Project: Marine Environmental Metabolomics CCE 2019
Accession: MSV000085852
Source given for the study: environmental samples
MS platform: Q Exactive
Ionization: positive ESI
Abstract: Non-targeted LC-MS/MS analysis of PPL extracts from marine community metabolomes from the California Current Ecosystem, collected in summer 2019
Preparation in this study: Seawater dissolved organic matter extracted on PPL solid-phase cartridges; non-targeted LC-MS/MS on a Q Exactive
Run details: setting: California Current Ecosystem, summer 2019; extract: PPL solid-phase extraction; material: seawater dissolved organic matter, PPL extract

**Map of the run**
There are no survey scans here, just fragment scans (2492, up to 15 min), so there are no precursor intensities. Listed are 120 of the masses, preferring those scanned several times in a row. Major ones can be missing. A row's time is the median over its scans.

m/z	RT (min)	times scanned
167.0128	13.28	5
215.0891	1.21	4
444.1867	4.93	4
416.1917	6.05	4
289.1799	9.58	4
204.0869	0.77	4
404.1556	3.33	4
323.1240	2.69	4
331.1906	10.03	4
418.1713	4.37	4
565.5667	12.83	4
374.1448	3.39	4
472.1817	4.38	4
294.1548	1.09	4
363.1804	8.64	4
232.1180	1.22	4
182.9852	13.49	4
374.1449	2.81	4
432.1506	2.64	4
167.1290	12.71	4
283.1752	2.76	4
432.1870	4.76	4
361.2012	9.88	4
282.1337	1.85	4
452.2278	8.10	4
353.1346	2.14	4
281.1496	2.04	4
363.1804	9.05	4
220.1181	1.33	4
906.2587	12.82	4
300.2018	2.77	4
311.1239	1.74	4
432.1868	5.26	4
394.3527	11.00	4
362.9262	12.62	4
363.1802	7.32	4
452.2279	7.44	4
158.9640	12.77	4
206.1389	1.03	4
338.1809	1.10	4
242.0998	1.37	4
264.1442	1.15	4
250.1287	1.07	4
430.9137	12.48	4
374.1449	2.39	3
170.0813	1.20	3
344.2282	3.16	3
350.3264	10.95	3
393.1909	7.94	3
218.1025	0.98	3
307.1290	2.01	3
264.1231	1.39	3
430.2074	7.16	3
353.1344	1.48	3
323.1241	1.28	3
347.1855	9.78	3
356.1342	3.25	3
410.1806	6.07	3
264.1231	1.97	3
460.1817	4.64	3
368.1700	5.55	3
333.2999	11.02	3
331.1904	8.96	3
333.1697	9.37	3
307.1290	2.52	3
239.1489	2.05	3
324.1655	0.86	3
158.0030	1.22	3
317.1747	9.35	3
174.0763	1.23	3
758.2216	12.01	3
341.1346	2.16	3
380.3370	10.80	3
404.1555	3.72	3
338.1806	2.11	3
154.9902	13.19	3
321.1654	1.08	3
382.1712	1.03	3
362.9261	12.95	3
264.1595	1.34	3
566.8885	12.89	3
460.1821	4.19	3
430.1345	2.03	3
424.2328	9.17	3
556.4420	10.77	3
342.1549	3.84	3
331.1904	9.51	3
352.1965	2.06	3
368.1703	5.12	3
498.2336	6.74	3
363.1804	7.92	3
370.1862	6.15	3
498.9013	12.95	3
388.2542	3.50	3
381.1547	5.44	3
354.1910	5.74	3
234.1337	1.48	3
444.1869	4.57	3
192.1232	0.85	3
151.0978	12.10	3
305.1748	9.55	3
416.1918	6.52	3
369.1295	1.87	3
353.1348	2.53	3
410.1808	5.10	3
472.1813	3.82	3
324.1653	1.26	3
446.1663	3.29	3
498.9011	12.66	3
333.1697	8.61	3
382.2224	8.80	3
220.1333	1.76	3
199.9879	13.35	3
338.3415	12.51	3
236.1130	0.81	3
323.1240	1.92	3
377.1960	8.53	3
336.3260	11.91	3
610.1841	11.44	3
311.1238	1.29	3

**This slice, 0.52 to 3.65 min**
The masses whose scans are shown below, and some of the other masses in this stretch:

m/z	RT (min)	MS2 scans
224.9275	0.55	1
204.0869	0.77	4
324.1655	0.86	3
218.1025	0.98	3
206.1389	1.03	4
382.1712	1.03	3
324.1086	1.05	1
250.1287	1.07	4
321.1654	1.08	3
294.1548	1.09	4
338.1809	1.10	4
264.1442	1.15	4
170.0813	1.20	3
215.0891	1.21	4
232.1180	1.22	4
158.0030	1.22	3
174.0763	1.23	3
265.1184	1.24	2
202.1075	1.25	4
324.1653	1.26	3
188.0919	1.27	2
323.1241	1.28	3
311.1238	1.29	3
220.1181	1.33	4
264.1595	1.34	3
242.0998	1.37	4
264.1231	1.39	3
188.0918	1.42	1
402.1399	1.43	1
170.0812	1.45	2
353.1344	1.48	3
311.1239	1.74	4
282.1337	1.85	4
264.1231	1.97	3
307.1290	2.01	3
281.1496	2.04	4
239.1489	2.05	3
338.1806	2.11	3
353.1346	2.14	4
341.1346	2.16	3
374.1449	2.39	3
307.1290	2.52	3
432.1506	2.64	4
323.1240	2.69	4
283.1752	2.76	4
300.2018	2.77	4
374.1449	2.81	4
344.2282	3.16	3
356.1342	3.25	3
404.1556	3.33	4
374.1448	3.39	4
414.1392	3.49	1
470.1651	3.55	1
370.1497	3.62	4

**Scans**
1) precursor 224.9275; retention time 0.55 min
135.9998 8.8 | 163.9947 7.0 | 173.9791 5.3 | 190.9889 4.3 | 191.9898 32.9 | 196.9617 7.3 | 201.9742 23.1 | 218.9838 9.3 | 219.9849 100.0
Likely inorganic or metal-containing ion.

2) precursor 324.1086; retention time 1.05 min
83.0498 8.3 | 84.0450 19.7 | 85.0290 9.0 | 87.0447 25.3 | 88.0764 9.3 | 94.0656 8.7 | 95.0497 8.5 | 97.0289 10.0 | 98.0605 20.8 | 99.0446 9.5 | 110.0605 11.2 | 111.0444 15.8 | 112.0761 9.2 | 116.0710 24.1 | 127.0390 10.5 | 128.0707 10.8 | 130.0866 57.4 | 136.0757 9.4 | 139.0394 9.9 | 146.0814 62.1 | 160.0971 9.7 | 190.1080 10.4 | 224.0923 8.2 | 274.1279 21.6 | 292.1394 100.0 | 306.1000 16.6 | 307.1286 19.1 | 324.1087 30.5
Best ion formula, uncertain: C15H18NO7+. The call may need more than this one scan.
Fragment ions: 83.0498: C5H7O+ | 84.0450: C4H6NO+ | 85.0290: C4H5O2+ | 87.0447: C4H7O2+ | 88.0764: C4H10NO+ | 94.0656: C6H8N+ | 95.0497: C6H7O+ | 97.0289: C5H5O2+ | 98.0605: C5H8NO+ | 99.0446: C5H7O2+ | 110.0605: C6H8NO+ | 111.0444: C6H7O2+ | 112.0761: C6H10NO+ | 116.0710: C5H10NO2+ | 127.0390: C6H7O3+ (loss of C9H11NO4) | 128.0707: C6H10NO2+ (loss of C9H8O5) | 130.0866: C6H12NO2+ (loss of C9H6O5) | 136.0757: C8H10NO+ (loss of C7H8O6) | 139.0394: C7H7O3+ (loss of C8H11NO4) | 146.0814: C6H12NO3+ (loss of C9H6O4) | 160.0971: C7H14NO3+ (loss of C8H4O4) | 224.0923: C11H14NO4+ (loss of C4H4O3) | 324.1087: C15H18NO7+ (precursor)

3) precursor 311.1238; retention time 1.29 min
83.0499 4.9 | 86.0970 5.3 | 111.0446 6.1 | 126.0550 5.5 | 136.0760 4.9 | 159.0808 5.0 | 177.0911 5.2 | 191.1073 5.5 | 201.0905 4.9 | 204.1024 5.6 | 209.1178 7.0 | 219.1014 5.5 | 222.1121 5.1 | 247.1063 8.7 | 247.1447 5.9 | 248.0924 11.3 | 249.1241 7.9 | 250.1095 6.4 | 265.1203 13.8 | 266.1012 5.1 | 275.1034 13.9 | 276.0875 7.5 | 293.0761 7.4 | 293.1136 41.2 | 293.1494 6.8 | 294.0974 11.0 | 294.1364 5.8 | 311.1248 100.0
Likely formula C14H18N2O6 ([M+H]+, ion C14H19N2O6+).
Fragment ions: 83.0499: C5H7O+ | 86.0970: C5H12N+ | 111.0446: C6H7O2+ | 126.0550: C6H8NO2+ (loss of C8H11NO4) | 136.0760: C8H10NO+ (loss of C6H9NO5) | 159.0808: C11H11O+ (loss of C3H8N2O5) | 177.0911: C11H13O2+ (loss of C3H6N2O4) | 191.1073: C12H15O2+ (loss of C2H4N2O4) | 204.1024: C12H14NO2+ (loss of C2H5NO4) | 209.1178: C12H17O3+ (loss of C2H2N2O3) | 219.1014: C13H15O3+ (loss of CH4N2O3) | 222.1121: C12H16NO3+ (loss of C2H3NO3) | 248.0924: C13H14NO4+ (loss of CH5NO2) | 249.1241: C13H17N2O3+ (loss of CH2O3) | 265.1203: C13H17N2O4+ (loss of CH2O2) | 275.1034: C14H15N2O4+ (loss of 2 H2O) | 276.0875: C14H14NO5+ (loss of H2O + NH3) | 293.1136: C14H17N2O5+ (loss of H2O) | 294.0974: C14H16NO6+ (loss of NH3) | 311.1248: C14H19N2O6+ (precursor)

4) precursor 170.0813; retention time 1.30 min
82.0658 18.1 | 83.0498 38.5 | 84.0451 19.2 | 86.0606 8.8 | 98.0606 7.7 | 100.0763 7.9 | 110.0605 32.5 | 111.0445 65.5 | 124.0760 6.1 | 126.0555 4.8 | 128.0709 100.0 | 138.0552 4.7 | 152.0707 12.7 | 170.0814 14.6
Ion formula C8H12NO3+; adduct and structure open. Possibly formed in the source.
Fragment ions: 82.0658: C5H8N+ (loss of C3H4O3) | 83.0498: C5H7O+ (loss of C3H5NO2) | 84.0451: C4H6NO+ (loss of C4H6O2) | 86.0606: C4H8NO+ (loss of C4H4O2) | 98.0606: C5H8NO+ (loss of C3H4O2) | 100.0763: C5H10NO+ (loss of C3H2O2) | 110.0605: C6H8NO+ (loss of C2H4O2) | 111.0445: C6H7O2+ (loss of C2H5NO) | 124.0760: C7H10NO+ (loss of CH2O2) | 126.0555: C6H8NO2+ (loss of C2H4O) | 128.0709: C6H10NO2+ (loss of C2H2O) | 138.0552: C7H8NO2+ (loss of CH4O) | 152.0707: C8H10NO2+ (loss of H2O) | 170.0814: C8H12NO3+ (precursor)

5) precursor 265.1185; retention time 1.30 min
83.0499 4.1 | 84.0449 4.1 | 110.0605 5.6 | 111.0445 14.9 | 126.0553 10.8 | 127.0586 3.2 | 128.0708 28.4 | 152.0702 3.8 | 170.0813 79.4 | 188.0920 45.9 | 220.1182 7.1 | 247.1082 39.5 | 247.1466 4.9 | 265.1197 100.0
Ion formula C13H17N2O4+; adduct and structure open.
Fragment ions: 83.0499: C5H7O+ (loss of C8H10N2O3) | 84.0449: C4H6NO+ (loss of C9H11NO3) | 110.0605: C6H8NO+ (loss of C7H9NO3) | 111.0445: C6H7O2+ (loss of C7H10N2O2) | 126.0553: C6H8NO2+ (loss of C7H9NO2) | 128.0708: C6H10NO2+ (loss of C7H7NO2) | 152.0702: C8H10NO2+ (loss of C5H7NO2) | 170.0813: C8H12NO3+ (loss of C5H5NO) | 188.0920: C8H14NO4+ (loss of C5H3N) | 247.1082: C13H15N2O3+ (loss of H2O) | 265.1197: C13H17N2O4+ (precursor)

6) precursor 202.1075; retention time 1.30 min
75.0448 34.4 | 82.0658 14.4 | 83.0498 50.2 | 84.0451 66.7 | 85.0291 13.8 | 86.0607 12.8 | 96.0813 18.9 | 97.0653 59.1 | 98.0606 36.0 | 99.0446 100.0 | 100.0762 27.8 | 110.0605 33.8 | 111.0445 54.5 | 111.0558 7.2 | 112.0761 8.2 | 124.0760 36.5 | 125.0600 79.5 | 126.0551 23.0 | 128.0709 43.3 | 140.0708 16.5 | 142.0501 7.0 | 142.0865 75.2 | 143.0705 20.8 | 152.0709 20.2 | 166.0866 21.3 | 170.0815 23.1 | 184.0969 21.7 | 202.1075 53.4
Ion formula C9H16NO4+; adduct and structure open.
Fragment ions: 75.0448: C3H7O2+ (loss of C6H9NO2) | 82.0658: C5H8N+ (loss of C4H8O4) | 83.0498: C5H7O+ (loss of C4H9NO3) | 84.0451: C4H6NO+ (loss of C5H10O3) | 85.0291: C4H5O2+ (loss of C5H11NO2) | 86.0607: C4H8NO+ (loss of C5H8O3) | 96.0813: C6H10N+ (loss of C3H6O4) | 97.0653: C6H9O+ (loss of C3H7NO3) | 98.0606: C5H8NO+ (loss of C4H8O3) | 99.0446: C5H7O2+ (loss of C4H9NO2) | 100.0762: C5H10NO+ (loss of C4H6O3) | 110.0605: C6H8NO+ (loss of C3H8O3) | 111.0445: C6H7O2+ (loss of C3H9NO2) | 112.0761: C6H10NO+ (loss of C3H6O3) | 124.0760: C7H10NO+ (loss of C2H6O3) | 125.0600: C7H9O2+ (loss of C2H7NO2) | 126.0551: C6H8NO2+ (loss of C3H8O2) | 128.0709: C6H10NO2+ (loss of C3H6O2) | 140.0708: C7H10NO2+ (loss of C2H6O2) | 142.0501: C6H8NO3+ (loss of C3H8O) | 142.0865: C7H12NO2+ (loss of C2H4O2) | 143.0705: C7H11O3+ (loss of C2H5NO) | 152.0709: C8H10NO2+ | 166.0866: C9H12NO2+ (loss of 2 H2O) | 170.0815: C8H12NO3+ (loss of CH4O) | 184.0969: C9H14NO3+ (loss of H2O) | 202.1075: C9H16NO4+ (precursor)

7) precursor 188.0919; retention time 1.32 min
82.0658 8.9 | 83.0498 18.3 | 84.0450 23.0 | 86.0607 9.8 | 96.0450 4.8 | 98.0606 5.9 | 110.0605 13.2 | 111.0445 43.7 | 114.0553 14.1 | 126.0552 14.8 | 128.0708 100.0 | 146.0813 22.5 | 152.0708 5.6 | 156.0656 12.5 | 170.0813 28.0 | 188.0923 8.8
Ion formula C8H14NO4+; adduct and structure open. Likely class: Organooxygen compounds. Possibly formed in the source.
Fragment ions: 82.0658: C5H8N+ (loss of C3H6O4) | 83.0498: C5H7O+ (loss of C3H7NO3) | 84.0450: C4H6NO+ (loss of C4H8O3) | 86.0607: C4H8NO+ (loss of C4H6O3) | 96.0450: C5H6NO+ (loss of C3H8O3) | 98.0606: C5H8NO+ (loss of C3H6O3) | 110.0605: C6H8NO+ (loss of C2H6O3) | 111.0445: C6H7O2+ (loss of C2H7NO2) | 114.0553: C5H8NO2+ (loss of C3H6O2) | 126.0552: C6H8NO2+ (loss of C2H6O2) | 128.0708: C6H10NO2+ (loss of C2H4O2) | 146.0813: C6H12NO3+ (loss of C2H2O) | 152.0708: C8H10NO2+ (loss of 2 H2O) | 156.0656: C7H10NO3+ (loss of CH4O) | 170.0813: C8H12NO3+ (loss of H2O) | 188.0923: C8H14NO4+ (precursor)

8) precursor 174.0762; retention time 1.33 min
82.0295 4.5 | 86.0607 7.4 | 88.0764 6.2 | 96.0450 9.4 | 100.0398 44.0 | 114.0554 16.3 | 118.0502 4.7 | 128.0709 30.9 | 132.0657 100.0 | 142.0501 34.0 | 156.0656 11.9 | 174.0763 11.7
Likely formula C7H11NO4 ([M+H]+, ion C7H12NO4+).
Fragment ions: 82.0295: C4H4NO+ (loss of C3H8O3) | 86.0607: C4H8NO+ (loss of C3H4O3) | 88.0764: C4H10NO+ (loss of C3H2O3) | 96.0450: C5H6NO+ (loss of C2H6O3) | 100.0398: C4H6NO2+ (loss of C3H6O2) | 114.0554: C5H8NO2+ (loss of C2H4O2) | 118.0502: C4H8NO3+ (loss of C3H4O) | 128.0709: C6H10NO2+ (loss of CH2O2) | 132.0657: C5H10NO3+ (loss of C2H2O) | 142.0501: C6H8NO3+ (loss of CH4O) | 156.0656: C7H10NO3+ (loss of H2O) | 174.0763: C7H12NO4+ (precursor)

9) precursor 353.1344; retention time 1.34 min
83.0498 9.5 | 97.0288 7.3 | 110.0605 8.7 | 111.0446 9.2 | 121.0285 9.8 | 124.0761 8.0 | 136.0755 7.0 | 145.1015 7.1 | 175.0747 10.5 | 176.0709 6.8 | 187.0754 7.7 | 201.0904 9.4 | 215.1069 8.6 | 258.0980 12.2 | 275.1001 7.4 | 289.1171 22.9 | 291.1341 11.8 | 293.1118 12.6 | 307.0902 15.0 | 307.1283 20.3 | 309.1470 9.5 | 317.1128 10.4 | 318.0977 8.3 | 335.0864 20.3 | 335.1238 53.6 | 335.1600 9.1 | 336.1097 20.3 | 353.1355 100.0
Best ion formula, uncertain: C16H21N2O7+.
Fragment ions: 83.0498: C5H7O+ | 97.0288: C5H5O2+ | 110.0605: C6H8NO+ | 111.0446: C6H7O2+ | 121.0285: C7H5O2+ | 124.0761: C7H10NO+ | 136.0755: C8H10NO+ | 145.1015: C11H13+ | 176.0709: C10H10NO2+ (loss of C6H11NO5) | 187.0754: C12H11O2+ (loss of C4H10N2O5) | 215.1069: C14H15O2+ (loss of C2H6N2O5) | 258.0980: C11H16NO6+ (loss of C5H5NO) | 275.1001: C11H17NO7+• | 289.1171: C12H19NO7+• | 291.1341: C15H19N2O4+ (loss of CH2O3) | 307.1283: C15H19N2O5+ (loss of CH2O2) | 317.1128: C16H17N2O5+ (loss of 2 H2O) | 318.0977: C16H16NO6+ (loss of H2O + NH3) | 335.1238: C16H19N2O6+ (loss of H2O) | 336.1097: C16H18NO7+ (loss of NH3) | 353.1355: C16H21N2O7+ (precursor)

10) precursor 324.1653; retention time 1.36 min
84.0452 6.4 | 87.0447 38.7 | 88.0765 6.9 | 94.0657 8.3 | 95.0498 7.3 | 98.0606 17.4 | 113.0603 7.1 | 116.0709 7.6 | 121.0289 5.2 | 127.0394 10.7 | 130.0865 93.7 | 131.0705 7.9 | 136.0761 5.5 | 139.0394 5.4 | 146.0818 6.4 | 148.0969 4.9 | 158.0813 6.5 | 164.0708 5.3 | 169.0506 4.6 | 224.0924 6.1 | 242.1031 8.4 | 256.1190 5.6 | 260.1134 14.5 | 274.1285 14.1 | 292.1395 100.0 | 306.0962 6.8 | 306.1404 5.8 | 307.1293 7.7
Likely formula C13H25NO8 ([M+H]+, ion C13H26NO8+). Likely class: Organooxygen compounds.
Fragment ions: 84.0452: C4H6NO+ | 87.0447: C4H7O2+ | 88.0765: C4H10NO+ | 94.0657: C6H8N+ | 95.0498: C6H7O+ | 98.0606: C5H8NO+ | 113.0603: C6H9O2+ | 116.0709: C5H10NO2+ | 121.0289: C7H5O2+ | 127.0394: C6H7O3+ | 130.0865: C6H12NO2+ (loss of C7H14O6) | 131.0705: C6H11O3+ (loss of C7H15NO5) | 136.0761: C8H10NO+ | 139.0394: C7H7O3+ | 146.0818: C6H12NO3+ (loss of C7H14O5) | 148.0969: C6H14NO3+ (loss of C7H12O5) | 158.0813: C7H12NO3+ (loss of C6H14O5) | 164.0708: C9H10NO2+ | 169.0506: C8H9O4+ | 224.0924: C11H14NO4+ | 242.1031: C11H16NO5+ | 256.1190: C12H18NO5+ | 260.1134: C11H18NO6+ | 274.1285: C12H20NO6+ | 292.1395: C12H22NO7+ (loss of CH4O)

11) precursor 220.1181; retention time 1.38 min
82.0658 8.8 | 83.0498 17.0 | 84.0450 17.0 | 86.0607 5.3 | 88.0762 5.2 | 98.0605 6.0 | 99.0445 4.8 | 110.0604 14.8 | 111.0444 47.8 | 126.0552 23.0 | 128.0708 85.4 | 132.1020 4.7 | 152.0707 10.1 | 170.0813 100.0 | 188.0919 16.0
Ion formula C9H18NO5+; adduct and structure open. Likely class: Organooxygen compounds.
Fragment ions: 82.0658: C5H8N+ (loss of C4H10O5) | 83.0498: C5H7O+ (loss of C4H11NO4) | 84.0450: C4H6NO+ (loss of C5H12O4) | 86.0607: C4H8NO+ (loss of C5H10O4) | 88.0762: C4H10NO+ (loss of C5H8O4) | 98.0605: C5H8NO+ (loss of C4H10O4) | 99.0445: C5H7O2+ (loss of C4H11NO3) | 110.0604: C6H8NO+ | 111.0444: C6H7O2+ | 126.0552: C6H8NO2+ | 128.0708: C6H10NO2+ (loss of C3H8O3) | 132.1020: C6H14NO2+ (loss of C3H4O3) | 152.0707: C8H10NO2+ | 170.0813: C8H12NO3+ | 188.0919: C8H14NO4+ (loss of CH4O)

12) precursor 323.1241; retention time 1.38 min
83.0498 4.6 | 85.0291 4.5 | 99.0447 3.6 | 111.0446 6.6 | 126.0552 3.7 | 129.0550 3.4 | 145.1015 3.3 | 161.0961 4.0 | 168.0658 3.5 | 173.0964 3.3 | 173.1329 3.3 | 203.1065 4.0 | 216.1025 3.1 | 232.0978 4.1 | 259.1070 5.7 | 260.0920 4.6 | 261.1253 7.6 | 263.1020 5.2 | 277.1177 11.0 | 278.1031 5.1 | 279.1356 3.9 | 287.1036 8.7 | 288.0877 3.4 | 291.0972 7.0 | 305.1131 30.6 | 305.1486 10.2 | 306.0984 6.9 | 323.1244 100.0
Ion formula C15H19N2O6+; adduct and structure open.
Fragment ions: 83.0498: C5H7O+ | 85.0291: C4H5O2+ | 99.0447: C5H7O2+ | 111.0446: C6H7O2+ | 126.0552: C6H8NO2+ (loss of C9H11NO4) | 129.0550: C6H9O3+ (loss of C9H10N2O3) | 145.1015: C11H13+ (loss of C4H6N2O6) | 161.0961: C11H13O+ (loss of C4H6N2O5) | 168.0658: C8H10NO3+ (loss of C7H9NO3) | 173.0964: C12H13O+ (loss of C3H6N2O5) | 173.1329: C13H17+ (loss of C2H2N2O6) | 203.1065: C13H15O2+ (loss of C2H4N2O4) | 216.1025: C13H14NO2+ (loss of C2H5NO4) | 232.0978: C13H14NO3+ (loss of C2H5NO3) | 259.1070: C11H17NO6+• | 260.0920: C14H14NO4+ (loss of CH5NO2) | 261.1253: C14H17N2O3+ (loss of CH2O3) | 278.1031: C14H16NO5+ (loss of CH3NO) | 279.1356: C14H19N2O4+ (loss of CO2) | 287.1036: C15H15N2O4+ (loss of 2 H2O) | 288.0877: C15H14NO5+ (loss of H2O + NH3) | 291.0972: C14H15N2O5+ (loss of CH4O) | 305.1131: C15H17N2O5+ (loss of H2O) | 306.0984: C15H16NO6+ (loss of NH3) | 323.1244: C15H19N2O6+ (precursor)

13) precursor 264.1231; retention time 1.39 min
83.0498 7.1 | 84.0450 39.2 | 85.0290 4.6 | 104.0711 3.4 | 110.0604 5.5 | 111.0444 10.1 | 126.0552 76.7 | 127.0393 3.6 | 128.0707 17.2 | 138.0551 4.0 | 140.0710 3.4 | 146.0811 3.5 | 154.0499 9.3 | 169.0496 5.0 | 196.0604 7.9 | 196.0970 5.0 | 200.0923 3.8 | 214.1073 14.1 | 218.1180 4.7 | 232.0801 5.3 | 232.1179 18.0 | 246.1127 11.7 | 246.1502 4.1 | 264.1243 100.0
Ion formula C14H18NO4+; adduct and structure open.
Fragment ions: 83.0498: C5H7O+ (loss of C9H11NO3) | 84.0450: C4H6NO+ (loss of C10H12O3) | 85.0290: C4H5O2+ (loss of C10H13NO2) | 104.0711: C4H10NO2+ (loss of C10H8O2) | 110.0604: C6H8NO+ (loss of C8H10O3) | 111.0444: C6H7O2+ (loss of C8H11NO2) | 126.0552: C6H8NO2+ (loss of C8H10O2) | 127.0393: C6H7O3+ (loss of C8H11NO) | 128.0707: C6H10NO2+ (loss of C8H8O2) | 138.0551: C7H8NO2+ (loss of C7H10O2) | 140.0710: C7H10NO2+ (loss of C7H8O2) | 146.0811: C6H12NO3+ (loss of C8H6O) | 154.0499: C7H8NO3+ (loss of C7H10O) | 169.0496: C8H9O4+ (loss of C6H9N) | 196.0604: C9H10NO4+ (loss of C5H8) | 196.0970: C10H14NO3+ (loss of C4H4O) | 200.0923: C9H14NO4+ (loss of C5H4) | 214.1073: C10H16NO4+ (loss of C4H2) | 218.1180: C13H16NO2+ (loss of CH2O2) | 246.1127: C14H16NO3+ (loss of H2O) | 264.1243: C14H18NO4+ (precursor)

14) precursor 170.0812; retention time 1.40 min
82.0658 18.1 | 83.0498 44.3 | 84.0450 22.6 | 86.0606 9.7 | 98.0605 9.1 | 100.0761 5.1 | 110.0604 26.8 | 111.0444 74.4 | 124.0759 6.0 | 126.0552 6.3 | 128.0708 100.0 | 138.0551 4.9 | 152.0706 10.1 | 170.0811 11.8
Ion formula C8H12NO3+; adduct and structure open. Possibly formed in the source.
Fragment ions: 82.0658: C5H8N+ (loss of C3H4O3) | 83.0498: C5H7O+ (loss of C3H5NO2) | 84.0450: C4H6NO+ (loss of C4H6O2) | 86.0606: C4H8NO+ (loss of C4H4O2) | 98.0605: C5H8NO+ (loss of C3H4O2) | 100.0761: C5H10NO+ (loss of C3H2O2) | 110.0604: C6H8NO+ (loss of C2H4O2) | 111.0444: C6H7O2+ (loss of C2H5NO) | 124.0759: C7H10NO+ (loss of CH2O2) | 126.0552: C6H8NO2+ (loss of C2H4O) | 128.0708: C6H10NO2+ (loss of C2H2O) | 138.0551: C7H8NO2+ (loss of CH4O) | 152.0706: C8H10NO2+ (loss of H2O) | 170.0811: C8H12NO3+ (precursor)

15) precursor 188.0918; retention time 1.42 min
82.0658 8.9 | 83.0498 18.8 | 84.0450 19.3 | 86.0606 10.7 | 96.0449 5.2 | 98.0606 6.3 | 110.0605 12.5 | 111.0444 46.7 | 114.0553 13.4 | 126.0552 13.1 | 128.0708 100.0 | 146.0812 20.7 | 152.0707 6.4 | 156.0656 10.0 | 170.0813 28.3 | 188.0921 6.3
Ion formula C8H14NO4+; adduct and structure open. Likely class: Organooxygen compounds. Possibly formed in the source.
Fragment ions: 82.0658: C5H8N+ (loss of C3H6O4) | 83.0498: C5H7O+ (loss of C3H7NO3) | 84.0450: C4H6NO+ (loss of C4H8O3) | 86.0606: C4H8NO+ (loss of C4H6O3) | 96.0449: C5H6NO+ (loss of C3H8O3) | 98.0606: C5H8NO+ (loss of C3H6O3) | 110.0605: C6H8NO+ (loss of C2H6O3) | 111.0444: C6H7O2+ (loss of C2H7NO2) | 114.0553: C5H8NO2+ (loss of C3H6O2) | 126.0552: C6H8NO2+ (loss of C2H6O2) | 128.0708: C6H10NO2+ (loss of C2H4O2) | 146.0812: C6H12NO3+ (loss of C2H2O) | 152.0707: C8H10NO2+ (loss of 2 H2O) | 156.0656: C7H10NO3+ (loss of CH4O) | 170.0813: C8H12NO3+ (loss of H2O) | 188.0921: C8H14NO4+ (precursor)

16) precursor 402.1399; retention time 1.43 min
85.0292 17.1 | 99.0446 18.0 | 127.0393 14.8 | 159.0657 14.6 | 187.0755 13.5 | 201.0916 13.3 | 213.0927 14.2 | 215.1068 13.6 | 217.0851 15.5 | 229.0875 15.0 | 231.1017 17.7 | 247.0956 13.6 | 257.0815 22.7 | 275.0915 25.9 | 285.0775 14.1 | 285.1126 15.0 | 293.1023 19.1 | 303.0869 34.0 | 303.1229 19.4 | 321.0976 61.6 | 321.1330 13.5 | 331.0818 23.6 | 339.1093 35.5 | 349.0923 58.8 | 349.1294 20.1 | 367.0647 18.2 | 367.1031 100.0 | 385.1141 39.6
Likely formula C17H20O10 ([M+NH4]+, ion C17H24NO10+).
Fragment ions: 85.0292: C4H5O2+ | 99.0446: C5H7O2+ | 127.0393: C6H7O3+ | 159.0657: C7H11O4+ | 187.0755: C12H11O2+ | 201.0916: C13H13O2+ | 215.1068: C14H15O2+ (loss of C3H9NO8) | 229.0875: C14H13O3+ | 231.1017: C14H15O3+ (loss of C3H9NO7) | 257.0815: C15H13O4+ | 275.0915: C15H15O5+ | 285.0775: C16H13O5+ | 293.1023: C15H17O6+ (loss of C2H7NO4) | 303.0869: C16H15O6+ | 321.0976: C16H17O7+ | 331.0818: C17H15O7+ | 339.1093: C16H19O8+ (loss of CH5NO2) | 349.0923: C17H17O8+ (loss of 2 H2O + NH3) | 367.1031: C17H19O9+ (loss of H2O + NH3) | 385.1141: C17H21O10+ (loss of NH3)

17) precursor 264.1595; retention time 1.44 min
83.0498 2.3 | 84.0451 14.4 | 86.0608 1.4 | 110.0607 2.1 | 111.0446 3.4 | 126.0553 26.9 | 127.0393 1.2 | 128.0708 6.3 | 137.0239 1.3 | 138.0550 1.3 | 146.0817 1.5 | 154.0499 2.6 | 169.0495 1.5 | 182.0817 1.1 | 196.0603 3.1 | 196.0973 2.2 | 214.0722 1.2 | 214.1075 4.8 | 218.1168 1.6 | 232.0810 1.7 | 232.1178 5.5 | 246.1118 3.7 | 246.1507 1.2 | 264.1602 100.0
Ion formula C15H22NO3+; adduct and structure open.
Fragment ions: 83.0498: C5H7O+ (loss of C10H15NO2) | 84.0451: C4H6NO+ (loss of C11H16O2) | 86.0608: C4H8NO+ (loss of C11H14O2) | 110.0607: C6H8NO+ (loss of C9H14O2) | 111.0446: C6H7O2+ (loss of C9H15NO) | 126.0553: C6H8NO2+ (loss of C9H14O) | 127.0393: C6H7O3+ (loss of C9H15N) | 128.0708: C6H10NO2+ (loss of C9H12O) | 137.0239: C7H5O3+ (loss of C8H17N) | 138.0550: C7H8NO2+ (loss of C8H14O) | 146.0817: C6H12NO3+ (loss of C9H10) | 154.0499: C7H8NO3+ (loss of C8H14) | 182.0817: C9H12NO3+ (loss of C6H10) | 196.0973: C10H14NO3+ (loss of C5H8) | 246.1507: C15H20NO2+ (loss of H2O) | 264.1602: C15H22NO3+ (precursor)

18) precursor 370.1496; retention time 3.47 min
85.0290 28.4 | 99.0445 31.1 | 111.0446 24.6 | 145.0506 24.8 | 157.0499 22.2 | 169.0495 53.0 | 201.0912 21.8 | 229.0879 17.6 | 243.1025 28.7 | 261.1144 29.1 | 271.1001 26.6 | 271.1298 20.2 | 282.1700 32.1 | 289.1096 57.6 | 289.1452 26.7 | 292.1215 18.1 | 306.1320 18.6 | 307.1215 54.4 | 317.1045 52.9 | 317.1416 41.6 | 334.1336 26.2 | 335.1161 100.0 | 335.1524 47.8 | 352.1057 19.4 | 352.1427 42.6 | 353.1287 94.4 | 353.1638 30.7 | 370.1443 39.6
Ion formula C17H24NO8+; adduct and structure open. A better scan would help confirm this.

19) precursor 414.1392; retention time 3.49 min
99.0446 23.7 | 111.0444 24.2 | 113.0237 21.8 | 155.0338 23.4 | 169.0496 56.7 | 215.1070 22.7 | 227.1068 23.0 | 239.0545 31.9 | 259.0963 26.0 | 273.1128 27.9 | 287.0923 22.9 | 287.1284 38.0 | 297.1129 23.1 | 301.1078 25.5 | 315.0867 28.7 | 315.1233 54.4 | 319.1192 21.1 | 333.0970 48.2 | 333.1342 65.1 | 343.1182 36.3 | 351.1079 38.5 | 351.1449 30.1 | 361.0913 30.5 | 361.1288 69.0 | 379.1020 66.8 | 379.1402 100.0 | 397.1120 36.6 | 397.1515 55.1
Likely formula C18H20O10 ([M+NH4]+, ion C18H24NO10+).
Fragment ions: 99.0446: C5H7O2+ | 111.0444: C6H7O2+ | 113.0237: C5H5O3+ | 155.0338: C7H7O4+ | 169.0496: C8H9O4+ | 215.1070: C14H15O2+ (loss of C4H9NO8) | 227.1068: C15H15O2+ (loss of C3H9NO8) | 259.0963: C15H15O4+ (loss of C3H9NO6) | 273.1128: C16H17O4+ (loss of C2H7NO6) | 287.0923: C16H15O5+ | 287.1284: C17H19O4+ (loss of CH5NO6) | 301.1078: C17H17O5+ | 315.0867: C17H15O6+ | 319.1192: C17H19O6+ (loss of CH5NO4) | 333.0970: C17H17O7+ | 351.1079: C17H19O8+ (loss of CH5NO2) | 361.0913: C18H17O8+ (loss of 2 H2O + NH3) | 379.1020: C18H19O9+ (loss of H2O + NH3)

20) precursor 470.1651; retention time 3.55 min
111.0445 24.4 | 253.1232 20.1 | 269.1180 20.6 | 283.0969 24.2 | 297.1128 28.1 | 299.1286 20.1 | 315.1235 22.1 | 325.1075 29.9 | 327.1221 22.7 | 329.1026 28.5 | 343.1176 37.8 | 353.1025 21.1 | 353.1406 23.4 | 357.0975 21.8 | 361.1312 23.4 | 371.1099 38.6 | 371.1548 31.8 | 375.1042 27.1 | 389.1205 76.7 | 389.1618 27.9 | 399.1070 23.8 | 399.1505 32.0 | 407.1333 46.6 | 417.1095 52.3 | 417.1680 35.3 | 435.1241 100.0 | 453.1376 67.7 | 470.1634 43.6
Likely formula C21H24O11 ([M+NH4]+, ion C21H28NO11+).
Fragment ions: 111.0445: C6H7O2+ | 253.1232: C17H17O2+ | 269.1180: C17H17O3+ | 297.1128: C18H17O4+ | 299.1286: C18H19O4+ (loss of C3H9NO7) | 315.1235: C18H19O5+ (loss of C3H9NO6) | 325.1075: C19H17O5+ | 327.1221: C19H19O5+ | 329.1026: C18H17O6+ | 343.1176: C19H19O6+ | 353.1025: C20H17O6+ | 357.0975: C19H17O7+ | 399.1070: C21H19O8+ | 407.1333: C20H23O9+ (loss of CH5NO2) | 470.1634: C21H28NO11+ (precursor)

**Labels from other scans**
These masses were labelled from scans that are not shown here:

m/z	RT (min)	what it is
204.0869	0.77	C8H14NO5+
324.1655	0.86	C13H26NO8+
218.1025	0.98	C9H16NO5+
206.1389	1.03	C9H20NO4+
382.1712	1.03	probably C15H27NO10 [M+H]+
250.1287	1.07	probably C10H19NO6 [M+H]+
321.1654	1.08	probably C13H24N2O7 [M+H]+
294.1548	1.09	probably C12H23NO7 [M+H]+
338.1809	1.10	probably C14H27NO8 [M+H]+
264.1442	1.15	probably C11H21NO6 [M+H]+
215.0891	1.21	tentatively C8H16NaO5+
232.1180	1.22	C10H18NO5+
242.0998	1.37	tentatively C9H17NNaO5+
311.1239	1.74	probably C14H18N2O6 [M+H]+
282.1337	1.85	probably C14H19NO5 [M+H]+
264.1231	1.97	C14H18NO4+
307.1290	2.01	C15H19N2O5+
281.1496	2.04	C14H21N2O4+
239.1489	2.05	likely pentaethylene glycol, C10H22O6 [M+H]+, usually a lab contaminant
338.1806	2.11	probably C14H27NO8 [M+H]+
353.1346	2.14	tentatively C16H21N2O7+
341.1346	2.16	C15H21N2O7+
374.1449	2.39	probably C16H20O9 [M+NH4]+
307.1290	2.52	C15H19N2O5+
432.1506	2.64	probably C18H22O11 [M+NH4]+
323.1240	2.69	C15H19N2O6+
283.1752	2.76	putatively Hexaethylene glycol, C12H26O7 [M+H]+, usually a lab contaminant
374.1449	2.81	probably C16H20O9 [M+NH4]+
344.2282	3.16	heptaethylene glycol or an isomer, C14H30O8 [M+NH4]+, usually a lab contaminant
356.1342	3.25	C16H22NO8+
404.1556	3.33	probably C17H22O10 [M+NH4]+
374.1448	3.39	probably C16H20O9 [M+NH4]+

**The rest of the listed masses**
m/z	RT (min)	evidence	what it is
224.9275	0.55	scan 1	probably an inorganic or metal-containing ion
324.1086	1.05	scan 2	tentatively C15H18NO7+
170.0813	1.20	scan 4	C8H12NO3+
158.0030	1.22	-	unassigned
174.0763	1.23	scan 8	probably C7H11NO4 [M+H]+
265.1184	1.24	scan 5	C13H17N2O4+
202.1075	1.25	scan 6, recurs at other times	C9H16NO4+ (perhaps background, or a peak's tail)
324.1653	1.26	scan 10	probably C13H25NO8 [M+H]+
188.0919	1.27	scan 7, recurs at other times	C8H14NO4+ (perhaps background, or a peak's tail)
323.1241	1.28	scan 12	C15H19N2O6+
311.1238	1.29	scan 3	probably C14H18N2O6 [M+H]+
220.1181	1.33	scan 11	C9H18NO5+
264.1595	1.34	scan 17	C15H22NO3+
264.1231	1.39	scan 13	C14H18NO4+
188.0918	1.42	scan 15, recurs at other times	C8H14NO4+ (perhaps background, or a peak's tail)
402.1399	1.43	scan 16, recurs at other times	probably C17H20O10 [M+NH4]+ (perhaps background, or a peak's tail)
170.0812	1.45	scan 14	C8H12NO3+
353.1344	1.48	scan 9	tentatively C16H21N2O7+
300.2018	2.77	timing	probably [M+NH4]+ of the molecule that gives 283.1752 (putatively Hexaethylene glycol), usually a lab contaminant
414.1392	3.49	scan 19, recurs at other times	probably C18H20O10 [M+NH4]+ (perhaps background, or a peak's tail)
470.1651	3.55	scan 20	probably C21H24O11 [M+NH4]+
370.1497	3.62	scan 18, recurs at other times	probably C17H24NO8+ (perhaps background, or a peak's tail)

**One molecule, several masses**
- At 2.76 min, 2 masses probably come from one molecule, putatively Hexaethylene glycol (C12H26O7), usually a lab contaminant: 283.1752 [M+H]+ and 300.2018 [M+NH4]+.